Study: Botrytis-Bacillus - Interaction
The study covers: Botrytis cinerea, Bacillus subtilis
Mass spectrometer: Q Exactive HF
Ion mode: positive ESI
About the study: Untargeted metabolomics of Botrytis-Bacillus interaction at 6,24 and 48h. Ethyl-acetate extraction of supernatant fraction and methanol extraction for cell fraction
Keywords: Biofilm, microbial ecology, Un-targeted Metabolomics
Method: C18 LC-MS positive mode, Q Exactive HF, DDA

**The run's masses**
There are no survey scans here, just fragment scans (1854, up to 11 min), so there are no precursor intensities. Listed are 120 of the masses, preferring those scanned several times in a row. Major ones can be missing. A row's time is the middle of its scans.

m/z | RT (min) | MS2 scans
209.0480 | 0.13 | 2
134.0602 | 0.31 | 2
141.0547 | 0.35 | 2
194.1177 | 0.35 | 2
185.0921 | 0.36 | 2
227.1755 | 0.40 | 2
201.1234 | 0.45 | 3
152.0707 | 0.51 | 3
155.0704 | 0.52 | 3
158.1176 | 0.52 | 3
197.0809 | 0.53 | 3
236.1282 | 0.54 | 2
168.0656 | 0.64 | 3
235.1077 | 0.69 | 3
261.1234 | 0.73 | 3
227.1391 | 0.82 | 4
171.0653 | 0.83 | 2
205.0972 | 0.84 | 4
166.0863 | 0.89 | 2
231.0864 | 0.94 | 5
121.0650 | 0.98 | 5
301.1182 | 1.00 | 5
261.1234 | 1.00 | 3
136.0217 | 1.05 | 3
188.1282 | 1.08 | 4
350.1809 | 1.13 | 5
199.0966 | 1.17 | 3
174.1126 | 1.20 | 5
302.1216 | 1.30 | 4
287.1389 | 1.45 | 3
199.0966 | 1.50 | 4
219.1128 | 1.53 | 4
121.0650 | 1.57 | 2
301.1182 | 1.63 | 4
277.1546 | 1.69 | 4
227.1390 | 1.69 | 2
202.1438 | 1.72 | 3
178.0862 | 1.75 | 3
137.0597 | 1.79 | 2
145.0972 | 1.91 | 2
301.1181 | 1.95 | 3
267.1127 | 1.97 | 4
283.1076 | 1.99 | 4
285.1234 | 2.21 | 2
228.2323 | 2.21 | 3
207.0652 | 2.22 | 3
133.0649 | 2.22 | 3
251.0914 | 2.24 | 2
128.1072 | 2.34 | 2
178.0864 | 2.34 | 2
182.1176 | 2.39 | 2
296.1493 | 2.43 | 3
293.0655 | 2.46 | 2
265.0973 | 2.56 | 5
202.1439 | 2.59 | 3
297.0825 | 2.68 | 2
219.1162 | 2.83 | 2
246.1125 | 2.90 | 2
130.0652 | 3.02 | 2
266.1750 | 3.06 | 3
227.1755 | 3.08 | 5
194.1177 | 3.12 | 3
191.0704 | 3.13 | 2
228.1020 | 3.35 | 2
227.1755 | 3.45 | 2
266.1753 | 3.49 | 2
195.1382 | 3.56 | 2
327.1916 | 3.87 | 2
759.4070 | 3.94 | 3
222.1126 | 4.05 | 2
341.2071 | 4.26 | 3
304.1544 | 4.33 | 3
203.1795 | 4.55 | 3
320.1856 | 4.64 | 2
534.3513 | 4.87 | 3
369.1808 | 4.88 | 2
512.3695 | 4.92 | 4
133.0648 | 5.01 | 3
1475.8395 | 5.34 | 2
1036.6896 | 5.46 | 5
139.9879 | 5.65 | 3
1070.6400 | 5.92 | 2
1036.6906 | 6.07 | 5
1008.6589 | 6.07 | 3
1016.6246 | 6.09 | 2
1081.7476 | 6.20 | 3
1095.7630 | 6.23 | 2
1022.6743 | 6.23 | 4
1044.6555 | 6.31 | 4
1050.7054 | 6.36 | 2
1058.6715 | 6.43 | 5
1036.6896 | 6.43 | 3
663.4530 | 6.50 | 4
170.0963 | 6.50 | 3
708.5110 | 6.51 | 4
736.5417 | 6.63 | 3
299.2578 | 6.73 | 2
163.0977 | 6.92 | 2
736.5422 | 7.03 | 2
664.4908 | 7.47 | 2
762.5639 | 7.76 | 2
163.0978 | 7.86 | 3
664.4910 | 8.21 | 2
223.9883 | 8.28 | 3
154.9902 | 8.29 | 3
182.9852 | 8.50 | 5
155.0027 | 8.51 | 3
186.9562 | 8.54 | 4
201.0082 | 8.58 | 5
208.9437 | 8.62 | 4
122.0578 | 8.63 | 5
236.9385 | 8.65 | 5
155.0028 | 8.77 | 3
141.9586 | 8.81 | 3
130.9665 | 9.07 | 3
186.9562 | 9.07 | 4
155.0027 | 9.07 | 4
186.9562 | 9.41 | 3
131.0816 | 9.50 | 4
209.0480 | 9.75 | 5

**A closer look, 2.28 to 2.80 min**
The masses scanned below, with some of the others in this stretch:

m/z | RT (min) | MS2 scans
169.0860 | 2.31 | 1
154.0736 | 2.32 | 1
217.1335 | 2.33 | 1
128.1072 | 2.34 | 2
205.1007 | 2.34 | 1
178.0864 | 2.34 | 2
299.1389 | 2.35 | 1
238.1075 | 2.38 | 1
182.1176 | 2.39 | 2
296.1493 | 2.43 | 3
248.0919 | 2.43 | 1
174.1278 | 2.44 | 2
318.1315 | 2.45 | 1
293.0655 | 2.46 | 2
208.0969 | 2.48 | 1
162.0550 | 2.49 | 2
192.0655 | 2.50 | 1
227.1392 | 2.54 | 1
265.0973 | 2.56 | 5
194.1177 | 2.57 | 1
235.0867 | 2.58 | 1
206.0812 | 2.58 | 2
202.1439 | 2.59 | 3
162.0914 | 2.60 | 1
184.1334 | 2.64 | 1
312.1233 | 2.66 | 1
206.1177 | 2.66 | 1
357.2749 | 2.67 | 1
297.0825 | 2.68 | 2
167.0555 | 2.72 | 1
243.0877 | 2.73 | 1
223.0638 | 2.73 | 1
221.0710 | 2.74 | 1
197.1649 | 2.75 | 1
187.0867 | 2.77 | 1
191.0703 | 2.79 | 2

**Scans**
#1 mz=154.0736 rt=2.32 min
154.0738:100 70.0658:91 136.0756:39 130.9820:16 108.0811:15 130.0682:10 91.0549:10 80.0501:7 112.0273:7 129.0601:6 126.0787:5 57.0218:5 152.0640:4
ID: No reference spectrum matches. No confident formula. By mass alone: 108.0811 C7H10N+, 80.0501 C5H6N+.

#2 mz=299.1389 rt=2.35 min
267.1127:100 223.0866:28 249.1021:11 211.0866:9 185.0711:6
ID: C17H19N2O3+; most likely C17H18N2O3 as [M+H]+. No structure assigned. Class: Harmala alkaloids.
Peak formulas, by exact mass: 185.0711 C11H9N2O+ | 211.0866 C13H11N2O+ (loss of C4H8O2) | 223.0866 C14H11N2O+ (loss of C3H8O2) | 249.1021 C16H13N2O+ | 267.1127 C16H15N2O2+ (loss of CH4O)

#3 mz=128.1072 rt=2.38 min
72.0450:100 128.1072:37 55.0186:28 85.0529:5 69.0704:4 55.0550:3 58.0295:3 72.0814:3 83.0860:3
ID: C7H14NO+; most likely C7H13NO as [M+H]+. No structure assigned. Class: Carboxylic acids and derivatives.
Peak formulas, by exact mass: 55.0186 C3H3O+ (loss of C4H11N) | 69.0704 C5H9+ (loss of C2H5NO) | 72.0450 C3H6NO+ (loss of C4H8) | 128.1072 C7H14NO+ (precursor)

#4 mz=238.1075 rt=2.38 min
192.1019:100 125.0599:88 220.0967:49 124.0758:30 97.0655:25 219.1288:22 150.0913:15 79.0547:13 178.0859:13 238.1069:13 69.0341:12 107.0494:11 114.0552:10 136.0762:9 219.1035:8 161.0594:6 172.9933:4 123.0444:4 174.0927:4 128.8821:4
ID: C12H16NO4+; most likely C12H15NO4 as [M+H]+. No structure assigned.
Peak formulas, by exact mass: 69.0341 C4H5O+ | 79.0547 C6H7+ | 97.0655 C6H9O+ | 107.0494 C7H7O+ | 114.0552 C5H8NO2+ | 123.0444 C7H7O2+ | 124.0758 C7H10NO+ | 125.0599 C7H9O2+ | 136.0762 C8H10NO+ | 150.0913 C9H12NO+ (loss of C3H4O3) | 161.0594 C10H9O2+ (loss of C2H7NO2) | 178.0859 C10H12NO2+ (loss of C2H4O2) | 192.1019 C11H14NO2+ (loss of CH2O2) | 220.0967 C12H14NO3+ (loss of H2O) | 238.1069 C12H16NO4+ (precursor)

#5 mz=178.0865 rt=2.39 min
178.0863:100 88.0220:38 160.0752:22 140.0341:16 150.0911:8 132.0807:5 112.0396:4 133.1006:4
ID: Composition C10H12NO2+; not identified further. This scan alone may not settle the call.

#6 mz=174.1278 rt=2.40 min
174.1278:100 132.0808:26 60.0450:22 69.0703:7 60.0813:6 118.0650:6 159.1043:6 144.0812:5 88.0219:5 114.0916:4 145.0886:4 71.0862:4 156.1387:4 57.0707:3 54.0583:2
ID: C12H16N+; most likely C12H15N as [M+H]+. No structure assigned.
Peak formulas, by exact mass: 57.0707 C4H9+ | 60.0813 C3H10N+ | 69.0703 C5H9+ | 71.0862 C5H11+ | 118.0650 C8H8N+ (loss of C4H8) | 132.0808 C9H10N+ (loss of C3H6) | 144.0812 C10H10N+ (loss of C2H6) | 145.0886 C10H11N+• | 159.1043 C11H13N+• | 174.1278 C12H16N+ (precursor)
Possible structures for C12H15N [M+H]+ (probability): 2,2,4-Trimethyl-1,2-dihydroquinoline, CC1=CC(C)(C)Nc2ccccc21 (0.33) | CC1Cc2cccc3c2N1C(C)C3 (0.07) | not listed (0.60)

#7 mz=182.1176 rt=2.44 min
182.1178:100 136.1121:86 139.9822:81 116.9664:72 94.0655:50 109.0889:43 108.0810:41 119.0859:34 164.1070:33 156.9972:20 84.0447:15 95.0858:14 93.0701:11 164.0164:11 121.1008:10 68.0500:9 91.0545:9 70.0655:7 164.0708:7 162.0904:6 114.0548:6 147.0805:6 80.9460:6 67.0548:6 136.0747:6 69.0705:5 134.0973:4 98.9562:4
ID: Composition C10H16NO2+; not identified further.
Peak formulas, by exact mass: 67.0548 C5H7+ | 68.0500 C4H6N+ | 69.0705 C5H9+ | 70.0655 C4H8N+ | 84.0447 C4H6NO+ (loss of C6H10O) | 91.0545 C7H7+ (loss of C3H9NO2) | 93.0701 C7H9+ (loss of C3H7NO2) | 94.0655 C6H8N+ (loss of C4H8O2) | 95.0858 C7H11+ (loss of C3H5NO2) | 108.0810 C7H10N+ (loss of C3H6O2) | 114.0548 C5H8NO2+ (loss of C5H8) | 119.0859 C9H11+ (loss of CH5NO2) | 121.1008 C9H13+ (loss of CH3NO2) | 134.0973 C9H12N+ (loss of CH4O2) | 136.1121 C9H14N+ (loss of CH2O2) | 147.0805 C10H11O+ (loss of H2O + NH3) | 164.1070 C10H14NO+ (loss of H2O) | 182.1178 C10H16NO2+ (precursor)

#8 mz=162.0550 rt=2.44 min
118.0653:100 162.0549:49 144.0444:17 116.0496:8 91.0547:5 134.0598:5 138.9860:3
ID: C9H7NO2, seen as [M+H]+. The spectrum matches Indole-3-carboxylic acid, O=C(O)c1c[nH]c2ccccc12 (MSI level 2). Compound class: Organoheterocyclic compounds > Indoles and derivatives.
Peak formulas, by exact mass: 91.0547 C7H7+ (loss of C2HNO2) | 116.0496 C8H6N+ (loss of CH2O2) | 118.0653 C8H8N+ (loss of CO2) | 134.0598 C8H8NO+ (loss of CO) | 144.0444 C9H6NO+ (loss of H2O) | 162.0549 C9H8NO2+ (precursor)

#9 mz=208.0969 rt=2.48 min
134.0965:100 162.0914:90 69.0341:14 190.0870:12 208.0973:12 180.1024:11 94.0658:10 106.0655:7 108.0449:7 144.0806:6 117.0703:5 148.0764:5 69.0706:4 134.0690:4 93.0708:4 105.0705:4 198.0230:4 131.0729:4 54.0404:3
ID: Composition C11H14NO3+; not identified further.
Peak formulas, by exact mass: 69.0341 C4H5O+ | 69.0706 C5H9+ | 94.0658 C6H8N+ | 106.0655 C7H8N+ | 108.0449 C6H6NO+ | 117.0703 C9H9+ (loss of C2H5NO3) | 134.0965 C9H12N+ (loss of C2H2O3) | 144.0806 C10H10N+ (loss of CH2O2 + H2O) | 148.0764 C9H10NO+ (loss of C2H4O2) | 162.0914 C10H12NO+ (loss of CH2O2) | 180.1024 C10H14NO2+ (loss of CO) | 190.0870 C11H12NO2+ (loss of H2O) | 208.0973 C11H14NO3+ (precursor)
Possible structures for C11H13NO3 [M+H]+ (probability): CC(C)C1C(=O)OCc2ccc(C=O)n21 (0.15) | not listed (0.85)

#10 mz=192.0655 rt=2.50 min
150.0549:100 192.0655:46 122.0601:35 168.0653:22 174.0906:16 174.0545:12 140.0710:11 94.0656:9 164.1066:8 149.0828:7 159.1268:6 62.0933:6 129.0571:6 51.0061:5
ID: Composition C10H10NO3+; not identified further.
Peak formulas, by exact mass: 94.0656 C6H8N+ (loss of C4H2O3) | 122.0601 C7H8NO+ (loss of C3H2O2) | 150.0549 C8H8NO2+ (loss of C2H2O) | 174.0545 C10H8NO2+ (loss of H2O) | 192.0655 C10H10NO3+ (precursor)

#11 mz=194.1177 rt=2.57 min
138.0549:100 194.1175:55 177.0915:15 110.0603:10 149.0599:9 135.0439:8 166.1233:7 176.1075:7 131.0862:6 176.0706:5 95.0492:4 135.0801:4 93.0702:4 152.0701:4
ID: Composition C11H16NO2+; not identified further.
Peak formulas, by exact mass: 95.0492 C6H7O+ (loss of C5H9NO) | 110.0603 C6H8NO+ (loss of C5H8O) | 131.0862 C10H11+ (loss of CH5NO2) | 135.0439 C8H7O2+ (loss of C3H9N) | 138.0549 C7H8NO2+ (loss of C4H8) | 149.0599 C9H9O2+ (loss of C2H7N) | 166.1233 C10H16NO+ (loss of CO) | 176.1075 C11H14NO+ (loss of H2O) | 177.0915 C11H13O2+ (loss of NH3) | 194.1175 C11H16NO2+ (precursor)

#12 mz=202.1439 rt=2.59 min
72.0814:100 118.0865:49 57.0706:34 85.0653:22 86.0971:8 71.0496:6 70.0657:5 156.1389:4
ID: C10H20NO3+; most likely C10H19NO3 as [M+H]+. No structure assigned. Class: Carboxylic acids and derivatives.
Peak formulas, by exact mass: 57.0706 C4H9+ | 70.0657 C4H8N+ | 71.0496 C4H7O+ | 72.0814 C4H10N+ | 85.0653 C5H9O+ | 86.0971 C5H12N+ | 118.0865 C5H12NO2+ (loss of C5H8O)
Possible structures for C10H19NO3 [M+H]+ (probability): 3-methyl-2-(2-methylbutanoylamino)butanoic acid, CCC(C)C(=O)NC(C(=O)O)C(C)C (in silico) (0.07) | CC(C)CC(=O)NC(C(=O)O)C(C)C (0.04) | not listed (0.89)

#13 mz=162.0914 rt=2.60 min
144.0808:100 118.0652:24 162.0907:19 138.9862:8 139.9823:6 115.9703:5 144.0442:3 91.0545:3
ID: C10H12NO+; most likely C10H11NO as [M+H]+. No structure assigned. Class: Indoles and derivatives.
Peak formulas, by exact mass: 118.0652 C8H8N+ (loss of C2H4O) | 144.0808 C10H10N+ (loss of H2O) | 162.0907 C10H12NO+ (precursor)

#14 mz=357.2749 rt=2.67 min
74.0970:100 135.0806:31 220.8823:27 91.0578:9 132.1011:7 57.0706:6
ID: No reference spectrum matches. Tentative formulas, best first: C19H37N2O4+, score 0.66. If right, neutral C19H36N2O4, [M+H]+. Assuming C19H37N2O4+: peaks explained: 135.0806 C9H11O+, 74.0970 C4H12N+, 57.0706 C4H9+.

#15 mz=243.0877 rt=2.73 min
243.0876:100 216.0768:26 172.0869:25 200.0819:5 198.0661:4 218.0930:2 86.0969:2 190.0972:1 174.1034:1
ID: [M+H]+, C12H10N4O2, Cc1cc2nc3nc(O)nc(O)c3nc2cc1C, lumichrome [level 2]. (Organoheterocyclic compounds > Pteridines and derivatives).
Peak formulas, by exact mass: 172.0869 C10H10N3+ (loss of C2HNO2) | 198.0661 C11H8N3O+ (loss of CH3NO) | 200.0819 C11H10N3O+ (loss of HNCO) | 216.0768 C11H10N3O2+ (loss of HCN) | 243.0876 C12H11N4O2+ (precursor)

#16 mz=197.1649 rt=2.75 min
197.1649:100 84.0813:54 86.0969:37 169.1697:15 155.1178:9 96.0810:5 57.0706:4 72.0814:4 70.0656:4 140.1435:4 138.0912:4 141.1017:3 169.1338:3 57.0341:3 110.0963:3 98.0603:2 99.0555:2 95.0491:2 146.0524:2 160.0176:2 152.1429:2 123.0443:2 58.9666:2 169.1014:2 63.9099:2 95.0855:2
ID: C11H21N2O+; most likely C11H20N2O as [M+H]+. No structure assigned.
Peak formulas, by exact mass: 57.0341 C3H5O+ | 57.0706 C4H9+ | 70.0656 C4H8N+ | 72.0814 C4H10N+ | 84.0813 C5H10N+ | 86.0969 C5H12N+ | 96.0810 C6H10N+ | 98.0603 C5H8NO+ (loss of C6H13N) | 99.0555 C4H7N2O+ (loss of C7H14) | 110.0963 C7H12N+ (loss of C4H9NO) | 138.0912 C8H12NO+ (loss of C3H9N) | 140.1435 C9H18N+ (loss of C2H3NO) | 141.1017 C7H13N2O+ (loss of C4H8) | 155.1178 C8H15N2O+ (loss of C3H6) | 169.1338 C9H17N2O+ (loss of C2H4) | 169.1697 C10H21N2+ (loss of CO) | 197.1649 C11H21N2O+ (precursor)

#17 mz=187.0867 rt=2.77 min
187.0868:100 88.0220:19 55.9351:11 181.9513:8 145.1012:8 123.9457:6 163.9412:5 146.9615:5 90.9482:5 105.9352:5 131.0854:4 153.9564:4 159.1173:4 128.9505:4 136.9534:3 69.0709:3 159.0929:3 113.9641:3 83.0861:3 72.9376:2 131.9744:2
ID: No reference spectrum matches. No confident formula. Losses from the precursor: CO to 159.0929. By mass alone: 131.0854 C10H11+, 83.0861 C6H11+.

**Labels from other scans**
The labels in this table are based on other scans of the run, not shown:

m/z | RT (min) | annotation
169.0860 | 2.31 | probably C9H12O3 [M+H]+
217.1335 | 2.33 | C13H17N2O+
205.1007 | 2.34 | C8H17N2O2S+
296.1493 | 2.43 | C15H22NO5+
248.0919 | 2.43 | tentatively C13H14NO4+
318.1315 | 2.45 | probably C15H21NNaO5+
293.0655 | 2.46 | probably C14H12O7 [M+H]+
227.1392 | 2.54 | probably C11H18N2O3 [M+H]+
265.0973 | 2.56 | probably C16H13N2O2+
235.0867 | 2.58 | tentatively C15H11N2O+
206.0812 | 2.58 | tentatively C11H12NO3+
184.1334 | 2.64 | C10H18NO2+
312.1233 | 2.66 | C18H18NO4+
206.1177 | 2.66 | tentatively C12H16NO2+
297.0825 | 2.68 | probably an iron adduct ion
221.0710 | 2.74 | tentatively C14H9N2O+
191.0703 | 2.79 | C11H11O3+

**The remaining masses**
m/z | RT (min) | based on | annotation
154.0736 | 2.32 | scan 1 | unassigned
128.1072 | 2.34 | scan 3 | probably C7H13NO [M+H]+
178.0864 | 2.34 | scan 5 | probably C10H12NO2+
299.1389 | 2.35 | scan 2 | probably C17H18N2O3 [M+H]+
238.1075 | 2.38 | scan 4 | probably C12H15NO4 [M+H]+
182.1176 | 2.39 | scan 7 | C10H16NO2+
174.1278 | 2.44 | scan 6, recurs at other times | probably C12H15N [M+H]+ (perhaps background, or a peak's tail)
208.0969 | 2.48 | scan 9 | C11H14NO3+
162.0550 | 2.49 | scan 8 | putatively Indole-3-carboxylic acid, C9H7NO2 [M+H]+
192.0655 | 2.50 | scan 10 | C10H10NO3+
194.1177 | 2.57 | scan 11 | C11H16NO2+
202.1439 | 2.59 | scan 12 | probably C10H19NO3 [M+H]+
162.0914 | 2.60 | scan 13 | probably C10H11NO [M+H]+
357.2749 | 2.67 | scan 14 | unassigned
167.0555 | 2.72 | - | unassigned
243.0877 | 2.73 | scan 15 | putatively lumichrome, C12H10N4O2 [M+H]+
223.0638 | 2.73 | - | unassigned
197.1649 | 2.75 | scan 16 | probably C11H20N2O [M+H]+
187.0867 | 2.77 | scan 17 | unassigned